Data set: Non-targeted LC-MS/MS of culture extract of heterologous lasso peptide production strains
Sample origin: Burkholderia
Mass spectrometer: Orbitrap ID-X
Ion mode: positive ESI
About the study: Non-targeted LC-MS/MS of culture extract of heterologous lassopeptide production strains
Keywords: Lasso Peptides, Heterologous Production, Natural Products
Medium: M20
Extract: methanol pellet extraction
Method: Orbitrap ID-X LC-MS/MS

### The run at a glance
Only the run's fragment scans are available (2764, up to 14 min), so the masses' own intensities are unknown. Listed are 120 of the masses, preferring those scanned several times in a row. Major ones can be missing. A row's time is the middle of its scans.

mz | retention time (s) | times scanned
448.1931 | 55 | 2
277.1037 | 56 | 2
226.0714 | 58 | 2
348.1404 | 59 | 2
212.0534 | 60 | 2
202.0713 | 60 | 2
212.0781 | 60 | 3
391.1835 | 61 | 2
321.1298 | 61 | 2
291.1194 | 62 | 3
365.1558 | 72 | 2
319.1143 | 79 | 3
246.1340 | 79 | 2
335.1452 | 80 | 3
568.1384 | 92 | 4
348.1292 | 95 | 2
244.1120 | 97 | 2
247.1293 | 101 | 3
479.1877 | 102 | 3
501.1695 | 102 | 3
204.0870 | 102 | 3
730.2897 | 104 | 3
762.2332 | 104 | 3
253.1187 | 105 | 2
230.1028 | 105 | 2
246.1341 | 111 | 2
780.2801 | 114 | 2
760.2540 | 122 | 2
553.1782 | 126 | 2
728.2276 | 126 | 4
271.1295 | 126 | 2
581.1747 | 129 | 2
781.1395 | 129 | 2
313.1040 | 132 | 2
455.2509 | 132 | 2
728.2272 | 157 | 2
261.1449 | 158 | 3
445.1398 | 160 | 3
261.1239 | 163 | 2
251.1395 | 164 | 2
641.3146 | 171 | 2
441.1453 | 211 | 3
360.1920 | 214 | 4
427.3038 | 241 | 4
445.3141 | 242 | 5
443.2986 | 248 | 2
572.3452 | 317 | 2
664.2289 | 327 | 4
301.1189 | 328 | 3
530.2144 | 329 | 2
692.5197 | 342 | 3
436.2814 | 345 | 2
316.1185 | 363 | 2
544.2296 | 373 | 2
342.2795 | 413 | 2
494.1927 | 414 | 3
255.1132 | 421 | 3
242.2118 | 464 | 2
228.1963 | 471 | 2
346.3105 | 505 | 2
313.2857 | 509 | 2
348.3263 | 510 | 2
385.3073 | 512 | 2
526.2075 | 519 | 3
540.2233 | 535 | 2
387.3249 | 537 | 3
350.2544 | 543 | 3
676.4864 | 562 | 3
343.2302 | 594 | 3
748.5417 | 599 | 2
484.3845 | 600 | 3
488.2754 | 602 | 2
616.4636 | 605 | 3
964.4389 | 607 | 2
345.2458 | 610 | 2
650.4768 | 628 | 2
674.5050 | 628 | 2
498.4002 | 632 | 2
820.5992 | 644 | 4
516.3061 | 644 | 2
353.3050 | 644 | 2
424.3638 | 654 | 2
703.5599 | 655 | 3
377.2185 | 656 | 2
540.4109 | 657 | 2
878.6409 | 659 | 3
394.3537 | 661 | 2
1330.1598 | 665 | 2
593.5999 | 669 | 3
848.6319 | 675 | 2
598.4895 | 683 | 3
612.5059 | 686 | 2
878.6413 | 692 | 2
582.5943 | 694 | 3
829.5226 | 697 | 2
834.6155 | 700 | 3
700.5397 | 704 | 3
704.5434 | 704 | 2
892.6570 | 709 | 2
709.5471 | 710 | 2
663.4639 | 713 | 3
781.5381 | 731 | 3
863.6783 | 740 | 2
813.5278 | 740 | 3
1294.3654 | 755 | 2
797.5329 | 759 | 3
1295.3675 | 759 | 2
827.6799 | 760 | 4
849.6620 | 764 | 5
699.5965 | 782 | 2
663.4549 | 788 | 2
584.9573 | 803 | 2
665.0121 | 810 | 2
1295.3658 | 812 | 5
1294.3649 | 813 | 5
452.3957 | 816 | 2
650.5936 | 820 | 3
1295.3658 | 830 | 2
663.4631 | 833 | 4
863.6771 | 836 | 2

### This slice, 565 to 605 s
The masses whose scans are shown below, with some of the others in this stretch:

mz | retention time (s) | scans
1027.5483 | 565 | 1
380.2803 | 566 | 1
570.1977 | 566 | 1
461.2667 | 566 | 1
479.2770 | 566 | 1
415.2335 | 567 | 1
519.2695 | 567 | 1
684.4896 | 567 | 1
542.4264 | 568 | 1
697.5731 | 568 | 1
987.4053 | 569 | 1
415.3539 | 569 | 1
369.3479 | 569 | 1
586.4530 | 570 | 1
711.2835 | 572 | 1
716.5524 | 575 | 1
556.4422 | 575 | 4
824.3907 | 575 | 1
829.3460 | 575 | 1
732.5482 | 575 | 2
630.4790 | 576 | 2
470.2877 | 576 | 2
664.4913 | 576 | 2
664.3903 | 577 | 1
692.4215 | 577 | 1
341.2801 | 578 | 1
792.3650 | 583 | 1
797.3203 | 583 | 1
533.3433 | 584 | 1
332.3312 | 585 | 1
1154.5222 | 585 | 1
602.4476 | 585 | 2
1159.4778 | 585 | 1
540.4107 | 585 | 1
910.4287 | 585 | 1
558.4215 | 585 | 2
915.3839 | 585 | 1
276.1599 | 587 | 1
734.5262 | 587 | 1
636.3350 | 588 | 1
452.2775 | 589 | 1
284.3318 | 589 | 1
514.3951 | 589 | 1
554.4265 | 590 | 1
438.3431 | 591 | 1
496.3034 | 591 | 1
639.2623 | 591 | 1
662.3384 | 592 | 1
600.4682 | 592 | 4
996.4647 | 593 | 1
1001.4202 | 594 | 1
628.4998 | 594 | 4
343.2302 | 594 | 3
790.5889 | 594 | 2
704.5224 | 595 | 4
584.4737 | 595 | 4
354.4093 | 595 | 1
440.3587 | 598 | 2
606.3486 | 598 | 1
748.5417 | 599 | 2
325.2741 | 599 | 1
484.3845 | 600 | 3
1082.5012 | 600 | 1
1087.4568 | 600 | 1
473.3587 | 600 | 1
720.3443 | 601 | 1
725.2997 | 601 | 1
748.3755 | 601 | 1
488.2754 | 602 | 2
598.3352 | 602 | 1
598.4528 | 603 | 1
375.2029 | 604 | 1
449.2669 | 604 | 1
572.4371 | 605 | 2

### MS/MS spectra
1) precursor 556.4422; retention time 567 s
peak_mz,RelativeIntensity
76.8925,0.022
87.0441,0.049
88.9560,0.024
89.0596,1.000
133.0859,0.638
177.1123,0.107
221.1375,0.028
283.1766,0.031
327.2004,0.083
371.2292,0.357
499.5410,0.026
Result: [M+NH4]+ of C28H58O9; probably Octaethylene glycol monododecyl ether, CCCCCCCCCCCCOCCOCCOCCOCCOCCOCCOCCOCCO or a near isomer.
Peaks:
  m/z 87.0441 C4H7O2+
  m/z 89.0596 C4H9O2+
  m/z 133.0859 C6H13O3+
  m/z 177.1123 C8H17O4+
  m/z 327.2004 C14H31O8+
  m/z 371.2292 C16H35O9+

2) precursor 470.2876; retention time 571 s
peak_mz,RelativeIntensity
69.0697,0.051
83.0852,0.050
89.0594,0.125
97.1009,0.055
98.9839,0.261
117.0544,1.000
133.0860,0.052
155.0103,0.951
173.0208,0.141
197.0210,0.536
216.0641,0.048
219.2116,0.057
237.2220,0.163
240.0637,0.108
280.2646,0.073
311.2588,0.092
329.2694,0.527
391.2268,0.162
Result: Tentatively the lipid LPE 16:0;O (C21H44NO8P, [M+H]+).
Peaks:
  m/z 69.0697 C5H9+
  m/z 83.0852 C6H11+
  m/z 89.0594 C4H9O2+
  m/z 97.1009 C7H13+
  m/z 98.9839 H4O4P+
  m/z 117.0544 C5H9O3+
  m/z 133.0860 C6H13O3+
  m/z 155.0103 C3H8O5P+
  m/z 173.0208 C3H10O6P+
  m/z 197.0210 C5H10O6P+
  m/z 219.2116 C16H27+
  m/z 237.2220 C16H29O+
  m/z 240.0637 C7H15NO6P+
  m/z 280.2646 C18H34NO+
  m/z 311.2588 C19H35O3+
  m/z 329.2694 C19H37O4+

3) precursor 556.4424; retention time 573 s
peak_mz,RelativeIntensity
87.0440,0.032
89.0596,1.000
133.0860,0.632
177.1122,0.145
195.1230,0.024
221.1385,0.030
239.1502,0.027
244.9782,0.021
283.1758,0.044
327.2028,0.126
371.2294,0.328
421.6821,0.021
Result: [M+NH4]+ of C28H58O9; probably Octaethylene glycol monododecyl ether, CCCCCCCCCCCCOCCOCCOCCOCCOCCOCCOCCOCCO or a near isomer.
Peaks:
  m/z 89.0596 C4H9O2+
  m/z 133.0860 C6H13O3+
  m/z 177.1122 C8H17O4+
  m/z 283.1758 C12H27O7+

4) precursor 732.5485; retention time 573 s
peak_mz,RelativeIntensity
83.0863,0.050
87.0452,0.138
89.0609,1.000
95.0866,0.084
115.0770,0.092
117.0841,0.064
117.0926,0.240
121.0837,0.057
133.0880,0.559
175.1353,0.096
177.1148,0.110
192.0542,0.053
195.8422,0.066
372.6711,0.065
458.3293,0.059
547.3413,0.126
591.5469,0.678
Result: Ion formula probably C36H78NO13+. A better scan would help confirm this.

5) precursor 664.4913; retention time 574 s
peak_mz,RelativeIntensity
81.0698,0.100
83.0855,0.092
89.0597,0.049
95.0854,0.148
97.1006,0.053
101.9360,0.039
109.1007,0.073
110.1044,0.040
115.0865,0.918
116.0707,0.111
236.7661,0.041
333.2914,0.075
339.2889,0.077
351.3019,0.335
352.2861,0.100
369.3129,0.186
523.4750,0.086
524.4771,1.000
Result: Ion formula probably C35H71NO8P+. A better scan would help confirm this.

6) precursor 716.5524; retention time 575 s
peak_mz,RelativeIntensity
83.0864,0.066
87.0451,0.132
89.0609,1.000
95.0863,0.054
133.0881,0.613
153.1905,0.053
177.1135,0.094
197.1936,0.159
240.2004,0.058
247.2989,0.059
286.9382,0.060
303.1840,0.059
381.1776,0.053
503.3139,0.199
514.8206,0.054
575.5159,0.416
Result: Ion formula probably C36H78NO12+.

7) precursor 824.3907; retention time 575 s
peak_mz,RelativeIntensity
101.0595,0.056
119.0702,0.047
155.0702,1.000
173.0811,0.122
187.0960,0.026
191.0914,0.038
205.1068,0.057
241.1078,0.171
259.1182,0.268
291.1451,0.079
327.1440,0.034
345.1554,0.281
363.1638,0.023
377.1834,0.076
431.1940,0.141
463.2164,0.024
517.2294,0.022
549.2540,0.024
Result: Likely formula C37H58O19 ([M+NH4]+, ion C37H62NO19+).
Possible structures for C37H58O19 [M+NH4]+ (probability):
  COC(=O)CC(C)OC(=O)CC(C)OC(=O)CC(C)OC(=O)CC(C)OC(=O)CC(C)OC(=O)CC(C)OC(=O)CC(C)OC(=O)CC(C)OC(=O)CC(C)O (in silico), p=0.16
  COC(C)CC(=O)OC(C)CC(=O)OC(C)CC(=O)OC(C)CC(=O)OC(C)CC(=O)OC(C)CC(=O)OC(C)CC(=O)OC(C)CC(=O)OC(C)CC(=O)O (in silico), p=0.03
  not listed, p=0.81
Peaks:
  m/z 101.0595 C5H9O2+
  m/z 119.0702 C5H11O3+
  m/z 155.0702 C8H11O3+
  m/z 173.0811 C8H13O4+
  m/z 205.1068 C9H17O5+
  m/z 241.1078 C12H17O5+
  m/z 259.1182 C12H19O6+
  m/z 345.1554 C16H25O8+
  m/z 431.1940 C23H29NO7+•

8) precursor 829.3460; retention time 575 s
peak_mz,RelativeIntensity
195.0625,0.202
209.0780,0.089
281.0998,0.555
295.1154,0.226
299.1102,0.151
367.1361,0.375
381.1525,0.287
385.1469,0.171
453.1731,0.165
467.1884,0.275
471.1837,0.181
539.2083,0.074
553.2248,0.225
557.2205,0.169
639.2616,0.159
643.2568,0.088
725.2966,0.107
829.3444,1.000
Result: Elutes with scan 7, and the two masses fit one molecule, C37H58O19, as [M+NH4]+ there and [M+Na]+ here. So this ion is probably C37H58NaO19+.
Peaks:
  m/z 195.0625 C8H12NaO4+
  m/z 209.0780 C9H14NaO4+
  m/z 281.0998 C12H18NaO6+
  m/z 295.1154 C13H20NaO6+
  m/z 299.1102 C12H20NaO7+
  m/z 367.1361 C16H24NaO8+
  m/z 385.1469 C16H26NaO9+
  m/z 453.1731 C20H30NaO10+
  m/z 467.1884 C21H32NaO10+
  m/z 539.2083 C24H36NaO12+
  m/z 553.2248 C25H38NaO12+
  m/z 725.2966 C33H50NaO16+
  m/z 829.3444 precursor

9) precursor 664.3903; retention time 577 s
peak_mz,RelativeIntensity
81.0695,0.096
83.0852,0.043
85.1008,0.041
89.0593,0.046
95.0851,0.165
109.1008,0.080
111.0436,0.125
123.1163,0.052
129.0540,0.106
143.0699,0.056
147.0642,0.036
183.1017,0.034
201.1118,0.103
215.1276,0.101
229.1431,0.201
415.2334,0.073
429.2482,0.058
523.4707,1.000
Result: By mass alone: 123.1163 C9H15+, 109.1008 C8H13+, 95.0851 C7H11+, 81.0695 C6H9+. Formula: undetermined. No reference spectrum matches.

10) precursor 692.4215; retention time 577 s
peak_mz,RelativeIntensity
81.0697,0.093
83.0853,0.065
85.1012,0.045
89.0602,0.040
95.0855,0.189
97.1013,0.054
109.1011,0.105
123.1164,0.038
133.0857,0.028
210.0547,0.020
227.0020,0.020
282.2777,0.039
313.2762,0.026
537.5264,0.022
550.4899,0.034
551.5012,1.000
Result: By mass alone: 109.1011 C8H13+, 97.1013 C7H13+, 95.0855 C7H11+, 83.0853 C6H11+, 81.0697 C6H9+. Formula: undetermined. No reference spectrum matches.

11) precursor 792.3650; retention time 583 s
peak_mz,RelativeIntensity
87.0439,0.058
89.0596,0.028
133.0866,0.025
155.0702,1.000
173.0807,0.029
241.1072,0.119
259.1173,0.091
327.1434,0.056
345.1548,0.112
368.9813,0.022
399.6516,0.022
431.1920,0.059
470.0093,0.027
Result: Likely formula C36H54O18 ([M+NH4]+, ion C36H58NO18+). Another ion of the same compound would help confirm this.
Peaks:
  m/z 87.0439 C4H7O2+
  m/z 155.0702 C8H11O3+
  m/z 241.1072 C12H17O5+
  m/z 259.1173 C12H19O6+
  m/z 327.1434 C16H23O7+
  m/z 345.1548 C16H25O8+
  m/z 431.1920 C20H31O10+

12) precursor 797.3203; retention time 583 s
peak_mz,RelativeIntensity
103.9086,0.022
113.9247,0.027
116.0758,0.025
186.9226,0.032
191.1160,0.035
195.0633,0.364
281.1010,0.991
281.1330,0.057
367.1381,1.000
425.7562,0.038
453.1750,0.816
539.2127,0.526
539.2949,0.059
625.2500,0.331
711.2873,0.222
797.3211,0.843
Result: Appears at about the same time as scan 11, and together they fit one molecule, C36H54O18, as [M+NH4]+ there and [M+Na]+ here. That would make the ion C36H54NaO18+.
Possible structures for C36H54O18 [M+Na]+ (probability):
  CC1CC(=O)OC(C)CC(=O)OC(C)CC(=O)OC(C)CC(=O)OC(C)CC(=O)OC(C)CC(=O)OC(C)CC(=O)OC(C)CC(=O)OC(C)CC(=O)O1 (in silico), p=0.18
  not listed, p=0.82
Peaks:
  m/z 195.0633 C8H12NaO4+
  m/z 281.1010 C14H17O6+
  m/z 281.1330 C22H17+
  m/z 367.1381 C18H23O8+
  m/z 539.2127 C26H35O12+
  m/z 625.2500 C30H41O14+
  m/z 711.2873 C34H47O16+
  m/z 797.3211 precursor

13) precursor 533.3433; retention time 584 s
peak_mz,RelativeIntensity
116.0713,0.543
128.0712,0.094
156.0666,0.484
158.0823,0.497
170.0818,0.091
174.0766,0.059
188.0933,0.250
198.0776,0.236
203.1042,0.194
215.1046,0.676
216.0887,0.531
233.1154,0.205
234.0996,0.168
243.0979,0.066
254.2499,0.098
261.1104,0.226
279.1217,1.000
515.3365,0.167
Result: By mass alone: 170.0818 C8H12NO3+, 128.0712 C6H10NO2+, 116.0713 C5H10NO2+. Formula: undetermined. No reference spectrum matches.

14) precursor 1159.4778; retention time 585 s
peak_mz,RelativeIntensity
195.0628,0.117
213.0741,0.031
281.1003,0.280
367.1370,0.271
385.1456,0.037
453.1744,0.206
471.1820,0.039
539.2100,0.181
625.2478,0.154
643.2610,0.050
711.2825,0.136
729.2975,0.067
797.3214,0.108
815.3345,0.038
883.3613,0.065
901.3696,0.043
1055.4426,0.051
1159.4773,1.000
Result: Likely formula C52H80O27 ([M+Na]+, ion C52H80NaO27+).
Possible structures for C52H80O27 [M+Na]+ (probability):
  CC(O)CC(=O)OC(C)CC(=O)OC(C)CC(=O)OC(C)CC(=O)OC(C)CC(=O)OC(C)CC(=O)OC(C)CC(=O)OC(C)CC(=O)OC(C)CC(=O)OC(C)CC(=O)OC(C)CC(=O)OC(C)CC(=O)OC(C)CC(=O)O (in silico), p=0.18
  not listed, p=0.82
Peaks:
  m/z 195.0628 C8H12NaO4+
  m/z 213.0741 C8H14NaO5+
  m/z 281.1003 C12H18NaO6+
  m/z 385.1456 C16H26NaO9+
  m/z 643.2610 C30H43O15+
  m/z 729.2975 C34H49O17+
  m/z 1159.4773 precursor

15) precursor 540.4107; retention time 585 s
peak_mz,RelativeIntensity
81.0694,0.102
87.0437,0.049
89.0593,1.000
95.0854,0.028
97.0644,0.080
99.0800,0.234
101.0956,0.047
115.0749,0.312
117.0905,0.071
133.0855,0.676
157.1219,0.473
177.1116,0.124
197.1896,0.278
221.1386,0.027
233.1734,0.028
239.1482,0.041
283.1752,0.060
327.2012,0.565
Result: Likely formula C27H54O9 ([M+NH4]+, ion C27H58NO9+).
Peaks:
  m/z 81.0694 C6H9+
  m/z 87.0437 C4H7O2+
  m/z 89.0593 C4H9O2+
  m/z 97.0644 C6H9O+
  m/z 99.0800 C6H11O+
  m/z 101.0956 C6H13O+
  m/z 115.0749 C6H11O2+
  m/z 117.0905 C6H13O2+
  m/z 133.0855 C6H13O3+
  m/z 157.1219 C9H17O2+
  m/z 177.1116 C8H17O4+
  m/z 197.1896 C13H25O+
  m/z 239.1482 C10H23O6+
  m/z 283.1752 C12H27O7+
  m/z 327.2012 C14H31O8+

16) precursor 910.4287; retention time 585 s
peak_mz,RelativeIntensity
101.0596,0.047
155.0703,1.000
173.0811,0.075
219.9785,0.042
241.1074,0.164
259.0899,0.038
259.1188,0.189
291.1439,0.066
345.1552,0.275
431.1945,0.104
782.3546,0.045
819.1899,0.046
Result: Ion formula probably C41H68NO21+.
Peaks:
  m/z 101.0596 C5H9O2+
  m/z 155.0703 C8H11O3+
  m/z 173.0811 C8H13O4+
  m/z 241.1074 C12H17O5+
  m/z 291.1439 C13H23O7+
  m/z 345.1552 C16H25O8+
  m/z 431.1945 C23H29NO7+•

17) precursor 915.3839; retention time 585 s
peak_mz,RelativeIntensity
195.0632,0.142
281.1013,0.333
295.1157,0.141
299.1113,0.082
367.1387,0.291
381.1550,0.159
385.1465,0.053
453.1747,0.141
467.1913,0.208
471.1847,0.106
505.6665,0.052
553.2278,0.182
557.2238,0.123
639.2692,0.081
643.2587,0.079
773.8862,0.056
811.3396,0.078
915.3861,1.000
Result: Likely formula C41H64O21 ([M+Na]+, ion C41H64NaO21+).
Peaks:
  m/z 195.0632 C8H12NaO4+
  m/z 281.1013 C14H17O6+
  m/z 295.1157 C13H20NaO6+
  m/z 367.1387 C18H23O8+
  m/z 381.1550 C19H25O8+
  m/z 385.1465 C16H26NaO9+
  m/z 467.1913 C23H31O10+
  m/z 557.2238 C26H37O13+
  m/z 639.2692 C24H47O19+
  m/z 811.3396 C39H55O18+
  m/z 915.3861 precursor

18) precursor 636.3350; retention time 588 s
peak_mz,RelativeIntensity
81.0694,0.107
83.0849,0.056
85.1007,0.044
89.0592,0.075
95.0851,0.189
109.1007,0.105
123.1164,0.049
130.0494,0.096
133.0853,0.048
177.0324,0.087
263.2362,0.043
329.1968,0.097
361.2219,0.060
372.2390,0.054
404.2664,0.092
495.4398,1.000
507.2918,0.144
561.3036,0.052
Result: Mass differences fit C5H7NO3 to 507.2918. By mass alone: 130.0494 C5H8NO3+, 109.1007 C8H13+, 95.0851 C7H11+, 89.0592 C4H9O2+, 83.0849 C6H11+, 81.0694 C6H9+. Formula: undetermined. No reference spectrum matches.

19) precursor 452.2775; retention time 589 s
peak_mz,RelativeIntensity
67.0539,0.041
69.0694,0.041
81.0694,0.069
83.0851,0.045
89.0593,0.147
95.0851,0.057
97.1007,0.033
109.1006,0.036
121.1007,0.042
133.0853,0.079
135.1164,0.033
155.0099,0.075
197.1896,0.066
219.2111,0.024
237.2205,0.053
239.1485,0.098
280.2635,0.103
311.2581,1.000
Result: Fragments are those of a lysophosphatidylethanolamine. Mass fits LPE 16:1, C21H42NO7P, as [M+H]+. The chain is known only by its carbons and double bonds.
Peaks:
  m/z 67.0539 C5H7+
  m/z 69.0694 C5H9+
  m/z 81.0694 C6H9+
  m/z 83.0851 C6H11+
  m/z 89.0593 C4H9O2+
  m/z 95.0851 C7H11+
  m/z 121.1007 C9H13+
  m/z 133.0853 C6H13O3+
  m/z 155.0099 C3H8O5P+
  m/z 197.1896 C13H25O+
  m/z 237.2205 C16H29O+
  m/z 280.2635 C18H34NO+
  m/z 311.2581 C19H35O3+

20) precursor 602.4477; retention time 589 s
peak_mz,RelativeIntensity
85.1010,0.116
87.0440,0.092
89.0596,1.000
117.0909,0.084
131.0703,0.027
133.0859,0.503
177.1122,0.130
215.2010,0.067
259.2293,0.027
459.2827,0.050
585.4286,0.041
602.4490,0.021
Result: Level 3: related to the [M+NH4]+ ion of Polidocanol, CCCCCCCCCCCCOCCOCCOCCOCCOCCOCCOCCOCCOCCO, with +O -CH2 (+1.9793 Da). Ion C29H64NO11+, neutral C29H60O11. The link is tentative.
Peaks:
  m/z 85.1010 C6H13+
  m/z 87.0440 C4H7O2+
  m/z 89.0596 C4H9O2+
  m/z 117.0909 C6H13O2+
  m/z 131.0703 C6H11O3+
  m/z 133.0859 C6H13O3+
  m/z 177.1122 C8H17O4+
  m/z 215.2010 C13H27O2+
  m/z 602.4490 precursor

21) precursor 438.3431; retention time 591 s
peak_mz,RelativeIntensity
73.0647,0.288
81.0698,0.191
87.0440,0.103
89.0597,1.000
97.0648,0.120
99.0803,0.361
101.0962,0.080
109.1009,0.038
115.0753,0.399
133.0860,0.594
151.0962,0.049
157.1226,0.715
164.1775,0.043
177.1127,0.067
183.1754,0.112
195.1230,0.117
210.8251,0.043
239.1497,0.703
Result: Ion formula probably C22H48NO7+.
Possible structures for C22H44O7 [M+NH4]+ (probability):
  3,6,9,12,15-Pentaoxaheptacosanoicacid, CCCCCCCCCCCCOCCOCCOCCOCCOCC(=O)O, p=0.10
  not listed, p=0.90
Peaks:
  m/z 73.0647 C4H9O+
  m/z 81.0698 C6H9+
  m/z 87.0440 C4H7O2+
  m/z 89.0597 C4H9O2+
  m/z 97.0648 C6H9O+
  m/z 99.0803 C6H11O+
  m/z 101.0962 C6H13O+
  m/z 115.0753 C6H11O2+
  m/z 133.0860 C6H13O3+
  m/z 151.0962 C6H15O4+
  m/z 157.1226 C9H17O2+
  m/z 177.1127 C8H17O4+
  m/z 195.1230 C8H19O5+
  m/z 239.1497 C10H23O6+

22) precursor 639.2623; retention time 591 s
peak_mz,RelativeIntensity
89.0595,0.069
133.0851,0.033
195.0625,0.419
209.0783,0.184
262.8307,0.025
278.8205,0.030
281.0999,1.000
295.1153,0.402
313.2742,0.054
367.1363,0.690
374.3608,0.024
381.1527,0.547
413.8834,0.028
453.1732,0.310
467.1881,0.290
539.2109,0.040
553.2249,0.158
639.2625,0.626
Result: By mass alone: 89.0595 C4H9O2+. Formula candidates: C29H44NaO14+, score 0.26. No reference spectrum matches.

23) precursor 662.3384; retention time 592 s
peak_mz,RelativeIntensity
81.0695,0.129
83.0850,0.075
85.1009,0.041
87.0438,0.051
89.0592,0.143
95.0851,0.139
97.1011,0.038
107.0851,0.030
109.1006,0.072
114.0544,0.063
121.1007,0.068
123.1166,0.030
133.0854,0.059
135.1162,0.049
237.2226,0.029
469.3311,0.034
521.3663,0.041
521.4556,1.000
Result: By mass alone: 121.1007 C9H13+, 114.0544 C5H8NO2+, 109.1006 C8H13+, 95.0851 C7H11+, 89.0592 C4H9O2+, 87.0438 C4H7O2+, 83.0850 C6H11+, 81.0695 C6H9+. Formula: undetermined. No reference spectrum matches.

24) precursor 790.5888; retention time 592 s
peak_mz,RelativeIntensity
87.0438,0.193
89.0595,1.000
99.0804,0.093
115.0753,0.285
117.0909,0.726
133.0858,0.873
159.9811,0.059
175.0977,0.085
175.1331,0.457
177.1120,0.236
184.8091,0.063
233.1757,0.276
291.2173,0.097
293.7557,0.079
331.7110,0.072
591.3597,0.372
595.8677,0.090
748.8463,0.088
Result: Likely formula C39H80O14 ([M+NH4]+, ion C39H84NO14+). A better scan would help confirm this.
Possible structures for C39H80O14 [M+NH4]+ (probability):
  CCCCCCCCCCCCCOCCOCCOCCOCCOCCOCCOCCOCCOCCOCCOCCOCCOCCO, p=0.19
  not listed, p=0.81
Peaks:
  m/z 87.0438 C4H7O2+
  m/z 89.0595 C4H9O2+
  m/z 99.0804 C6H11O+
  m/z 115.0753 C6H11O2+
  m/z 117.0909 C6H13O2+
  m/z 133.0858 C6H13O3+
  m/z 175.1331 C9H19O3+
  m/z 177.1120 C8H17O4+
  m/z 233.1757 C12H25O4+
  m/z 291.2173 C15H31O5+
  m/z 591.3597 C26H55O14+

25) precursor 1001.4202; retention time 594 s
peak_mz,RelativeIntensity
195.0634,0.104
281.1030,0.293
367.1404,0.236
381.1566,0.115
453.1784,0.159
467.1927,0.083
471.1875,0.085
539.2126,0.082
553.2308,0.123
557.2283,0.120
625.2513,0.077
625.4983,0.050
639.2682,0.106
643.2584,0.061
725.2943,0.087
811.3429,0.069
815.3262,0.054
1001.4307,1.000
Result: Ion formula probably C45H70NaO23+.
Peaks:
  m/z 195.0634 C8H12NaO4+
  m/z 281.1030 C14H17O6+
  m/z 367.1404 C18H23O8+
  m/z 467.1927 C23H31O10+
  m/z 471.1875 C22H31O11+
  m/z 557.2283 C19H41O18+
  m/z 625.2513 C30H41O14+
  m/z 639.2682 C24H47O19+
  m/z 1001.4307 precursor

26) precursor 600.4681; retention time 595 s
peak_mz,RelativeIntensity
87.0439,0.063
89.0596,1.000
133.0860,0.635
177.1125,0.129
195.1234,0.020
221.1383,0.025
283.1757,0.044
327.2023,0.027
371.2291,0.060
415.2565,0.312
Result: [M+NH4]+ of C30H62O10; probably Polidocanol, CCCCCCCCCCCCOCCOCCOCCOCCOCCOCCOCCOCCOCCO or a near isomer. Likely class: Organooxygen compounds.
Peaks:
  m/z 87.0439 C4H7O2+
  m/z 89.0596 C4H9O2+
  m/z 133.0860 C6H13O3+
  m/z 177.1125 C8H17O4+
  m/z 283.1757 C12H27O7+
  m/z 371.2291 C16H35O9+

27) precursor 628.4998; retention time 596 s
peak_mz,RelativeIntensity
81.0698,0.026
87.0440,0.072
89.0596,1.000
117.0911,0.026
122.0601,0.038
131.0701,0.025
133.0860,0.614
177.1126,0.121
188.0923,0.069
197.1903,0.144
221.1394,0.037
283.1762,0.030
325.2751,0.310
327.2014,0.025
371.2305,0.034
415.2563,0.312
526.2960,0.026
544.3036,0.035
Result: [M+NH4]+ of C32H66O10; a weak lead is CCCCCCCCCCCCCCOCCOCCOCCOCCOCCOCCOCCOCCOCCO or something close to it.
Peaks:
  m/z 87.0440 C4H7O2+
  m/z 89.0596 C4H9O2+
  m/z 133.0860 C6H13O3+
  m/z 177.1126 C8H17O4+
  m/z 188.0923 C8H14NO4+
  m/z 197.1903 C13H25O+
  m/z 325.2751 C20H37O3+

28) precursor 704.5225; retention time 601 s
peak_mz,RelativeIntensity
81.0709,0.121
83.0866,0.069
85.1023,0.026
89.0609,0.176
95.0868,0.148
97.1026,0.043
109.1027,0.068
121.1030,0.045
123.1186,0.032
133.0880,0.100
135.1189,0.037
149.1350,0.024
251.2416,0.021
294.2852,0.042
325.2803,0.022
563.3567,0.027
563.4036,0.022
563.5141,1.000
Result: Likely formula C38H74NO8P ([M+H]+, ion C38H75NO8P+).
Possible structures for C38H74NO8P [M+H]+ (probability):
  CCCCCCCCCCCCCCCC(=O)OCC(COP(=O)(O)OCCN)OC(=O)CCCCCCCC1CC1CCCCCC, p=0.11
  CCCCCCCCCCCCCCCC(=O)OC(COC(=O)CCCCCCCC1CC1CCCCCC)COP(=O)(O)OCCN, p=0.05
  not listed, p=0.84
Peaks:
  m/z 563.5141 C33H72O4P+

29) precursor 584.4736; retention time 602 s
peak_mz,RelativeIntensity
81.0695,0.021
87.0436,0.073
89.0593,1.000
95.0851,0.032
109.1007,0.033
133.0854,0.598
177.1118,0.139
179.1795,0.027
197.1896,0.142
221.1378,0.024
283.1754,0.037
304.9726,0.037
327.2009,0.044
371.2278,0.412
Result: [M+NH4]+ of C30H62O9; a weak lead is CCCCCCCCCCCCCCOCCOCCOCCOCCOCCOCCOCCOCCO or something close to it.
Peaks:
  m/z 87.0436 C4H7O2+
  m/z 89.0593 C4H9O2+
  m/z 133.0854 C6H13O3+
  m/z 177.1118 C8H17O4+
  m/z 197.1896 C13H25O+
  m/z 327.2009 C14H31O8+
  m/z 371.2278 C16H35O9+

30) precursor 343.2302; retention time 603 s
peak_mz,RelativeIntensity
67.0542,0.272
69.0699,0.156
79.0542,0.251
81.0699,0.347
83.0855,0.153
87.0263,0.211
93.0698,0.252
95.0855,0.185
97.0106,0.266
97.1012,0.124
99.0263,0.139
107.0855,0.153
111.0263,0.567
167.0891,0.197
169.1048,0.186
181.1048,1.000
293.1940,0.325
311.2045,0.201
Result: By mass alone: 107.0855 C8H11+, 97.1012 C7H13+, 95.0855 C7H11+, 93.0698 C7H9+, 83.0855 C6H11+, 81.0699 C6H9+, 79.0542 C6H7+, 69.0699 C5H9+, 67.0542 C5H7+. Formula candidates: C19H35O3S+, score 0.36. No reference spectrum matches.

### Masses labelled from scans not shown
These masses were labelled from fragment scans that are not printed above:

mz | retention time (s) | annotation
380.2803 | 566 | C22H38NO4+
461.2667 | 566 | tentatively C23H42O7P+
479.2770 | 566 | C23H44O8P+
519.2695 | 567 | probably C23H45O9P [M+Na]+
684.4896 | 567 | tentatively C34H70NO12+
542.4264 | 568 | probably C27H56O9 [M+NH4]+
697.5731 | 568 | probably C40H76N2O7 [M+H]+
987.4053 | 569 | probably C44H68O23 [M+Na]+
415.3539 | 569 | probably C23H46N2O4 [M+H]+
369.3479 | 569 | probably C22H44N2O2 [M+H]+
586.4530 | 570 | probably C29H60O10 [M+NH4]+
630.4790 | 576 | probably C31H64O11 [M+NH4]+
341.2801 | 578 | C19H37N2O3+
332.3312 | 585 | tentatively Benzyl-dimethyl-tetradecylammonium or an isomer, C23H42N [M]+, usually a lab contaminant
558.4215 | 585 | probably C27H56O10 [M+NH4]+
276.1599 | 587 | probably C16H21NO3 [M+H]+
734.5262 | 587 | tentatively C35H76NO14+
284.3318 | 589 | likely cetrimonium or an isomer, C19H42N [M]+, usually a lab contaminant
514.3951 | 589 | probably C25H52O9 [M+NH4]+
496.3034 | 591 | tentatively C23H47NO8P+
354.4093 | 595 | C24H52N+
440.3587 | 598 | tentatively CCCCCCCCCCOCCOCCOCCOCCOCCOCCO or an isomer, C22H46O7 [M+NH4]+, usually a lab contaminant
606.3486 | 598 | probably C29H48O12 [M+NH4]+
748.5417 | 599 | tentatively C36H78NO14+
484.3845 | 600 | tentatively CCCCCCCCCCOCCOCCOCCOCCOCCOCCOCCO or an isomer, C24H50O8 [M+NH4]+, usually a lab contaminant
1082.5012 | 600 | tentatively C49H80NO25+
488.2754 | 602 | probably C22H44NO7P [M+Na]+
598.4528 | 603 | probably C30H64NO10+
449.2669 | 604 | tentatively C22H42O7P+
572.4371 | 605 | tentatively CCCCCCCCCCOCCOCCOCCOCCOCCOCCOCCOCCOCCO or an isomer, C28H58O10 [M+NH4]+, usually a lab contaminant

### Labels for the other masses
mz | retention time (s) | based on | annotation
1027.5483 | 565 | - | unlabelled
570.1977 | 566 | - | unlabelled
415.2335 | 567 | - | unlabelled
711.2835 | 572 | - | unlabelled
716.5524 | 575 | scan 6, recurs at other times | tentatively C36H78NO12+ (perhaps background, or a peak's tail)
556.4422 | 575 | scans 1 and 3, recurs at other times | likely Octaethylene glycol monododecyl ether or an isomer, C28H58O9 [M+NH4]+, usually a lab contaminant (perhaps background, or a peak's tail)
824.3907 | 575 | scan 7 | probably C37H58O19 [M+NH4]+
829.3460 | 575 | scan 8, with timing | probably [M+Na]+ of the molecule that gives 824.3907 (C37H58O19)
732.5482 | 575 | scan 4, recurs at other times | tentatively C36H78NO13+ (perhaps background, or a peak's tail)
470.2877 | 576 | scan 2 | tentatively LPE 16:0;O, C21H44NO8P [M+H]+
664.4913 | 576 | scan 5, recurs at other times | tentatively C35H71NO8P+ (perhaps background, or a peak's tail)
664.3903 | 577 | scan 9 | unlabelled
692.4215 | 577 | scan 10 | unlabelled
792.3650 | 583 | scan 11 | probably C36H54O18 [M+NH4]+
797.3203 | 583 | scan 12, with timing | probably [M+Na]+ of the molecule that gives 792.3650 (C36H54O18)
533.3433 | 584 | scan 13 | unlabelled
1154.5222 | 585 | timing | probably [M+NH4]+ of the molecule that gives 1159.4778 (C52H80O27)
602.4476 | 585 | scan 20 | probably C29H60O11 [M+NH4]+
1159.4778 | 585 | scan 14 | probably C52H80O27 [M+Na]+
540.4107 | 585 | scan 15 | probably C27H54O9 [M+NH4]+
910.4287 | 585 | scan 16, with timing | probably [M+NH4]+ of the molecule that gives 915.3839 (C41H64O21)
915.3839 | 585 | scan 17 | probably C41H64O21 [M+Na]+
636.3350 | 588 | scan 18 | unlabelled
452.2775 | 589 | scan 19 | LPE 16:1, C21H42NO7P [M+H]+
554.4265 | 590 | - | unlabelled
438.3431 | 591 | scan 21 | tentatively C22H48NO7+
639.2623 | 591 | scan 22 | unlabelled
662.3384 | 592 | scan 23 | unlabelled
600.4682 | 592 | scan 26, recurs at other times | likely Polidocanol or an isomer, C30H62O10 [M+NH4]+, usually a lab contaminant (perhaps background, or a peak's tail)
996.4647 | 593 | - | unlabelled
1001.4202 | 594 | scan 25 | tentatively C45H70NaO23+
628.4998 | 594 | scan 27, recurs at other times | tentatively CCCCCCCCCCCCCCOCCOCCOCCOCCOCCOCCOCCOCCOCCO or an isomer, C32H66O10 [M+NH4]+, usually a lab contaminant (perhaps background, or a peak's tail)
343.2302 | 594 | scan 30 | unlabelled
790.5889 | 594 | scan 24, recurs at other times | probably C39H80O14 [M+NH4]+ (perhaps background, or a peak's tail)
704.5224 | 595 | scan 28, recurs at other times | probably C38H74NO8P [M+H]+ (perhaps background, or a peak's tail)
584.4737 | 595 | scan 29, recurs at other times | tentatively CCCCCCCCCCCCCCOCCOCCOCCOCCOCCOCCOCCOCCO or an isomer, C30H62O9 [M+NH4]+, usually a lab contaminant (perhaps background, or a peak's tail)
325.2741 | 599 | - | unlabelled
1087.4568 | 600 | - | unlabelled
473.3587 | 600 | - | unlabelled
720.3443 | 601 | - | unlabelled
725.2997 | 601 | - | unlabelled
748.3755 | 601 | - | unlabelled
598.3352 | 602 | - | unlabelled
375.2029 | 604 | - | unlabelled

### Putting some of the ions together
- At 575 s, 2 masses probably come from one molecule, C37H58O19: 824.3907 [M+NH4]+ and 829.3460 [M+Na]+.
- At 583 s, 2 masses probably come from one molecule, C36H54O18: 792.3650 [M+NH4]+ and 797.3203 [M+Na]+.
- At 585 s, 2 masses probably come from one molecule, C52H80O27: 1159.4778 [M+Na]+ and 1154.5222 [M+NH4]+.
- At 585 s, 2 masses probably come from one molecule, C41H64O21: 915.3839 [M+Na]+ and 910.4287 [M+NH4]+.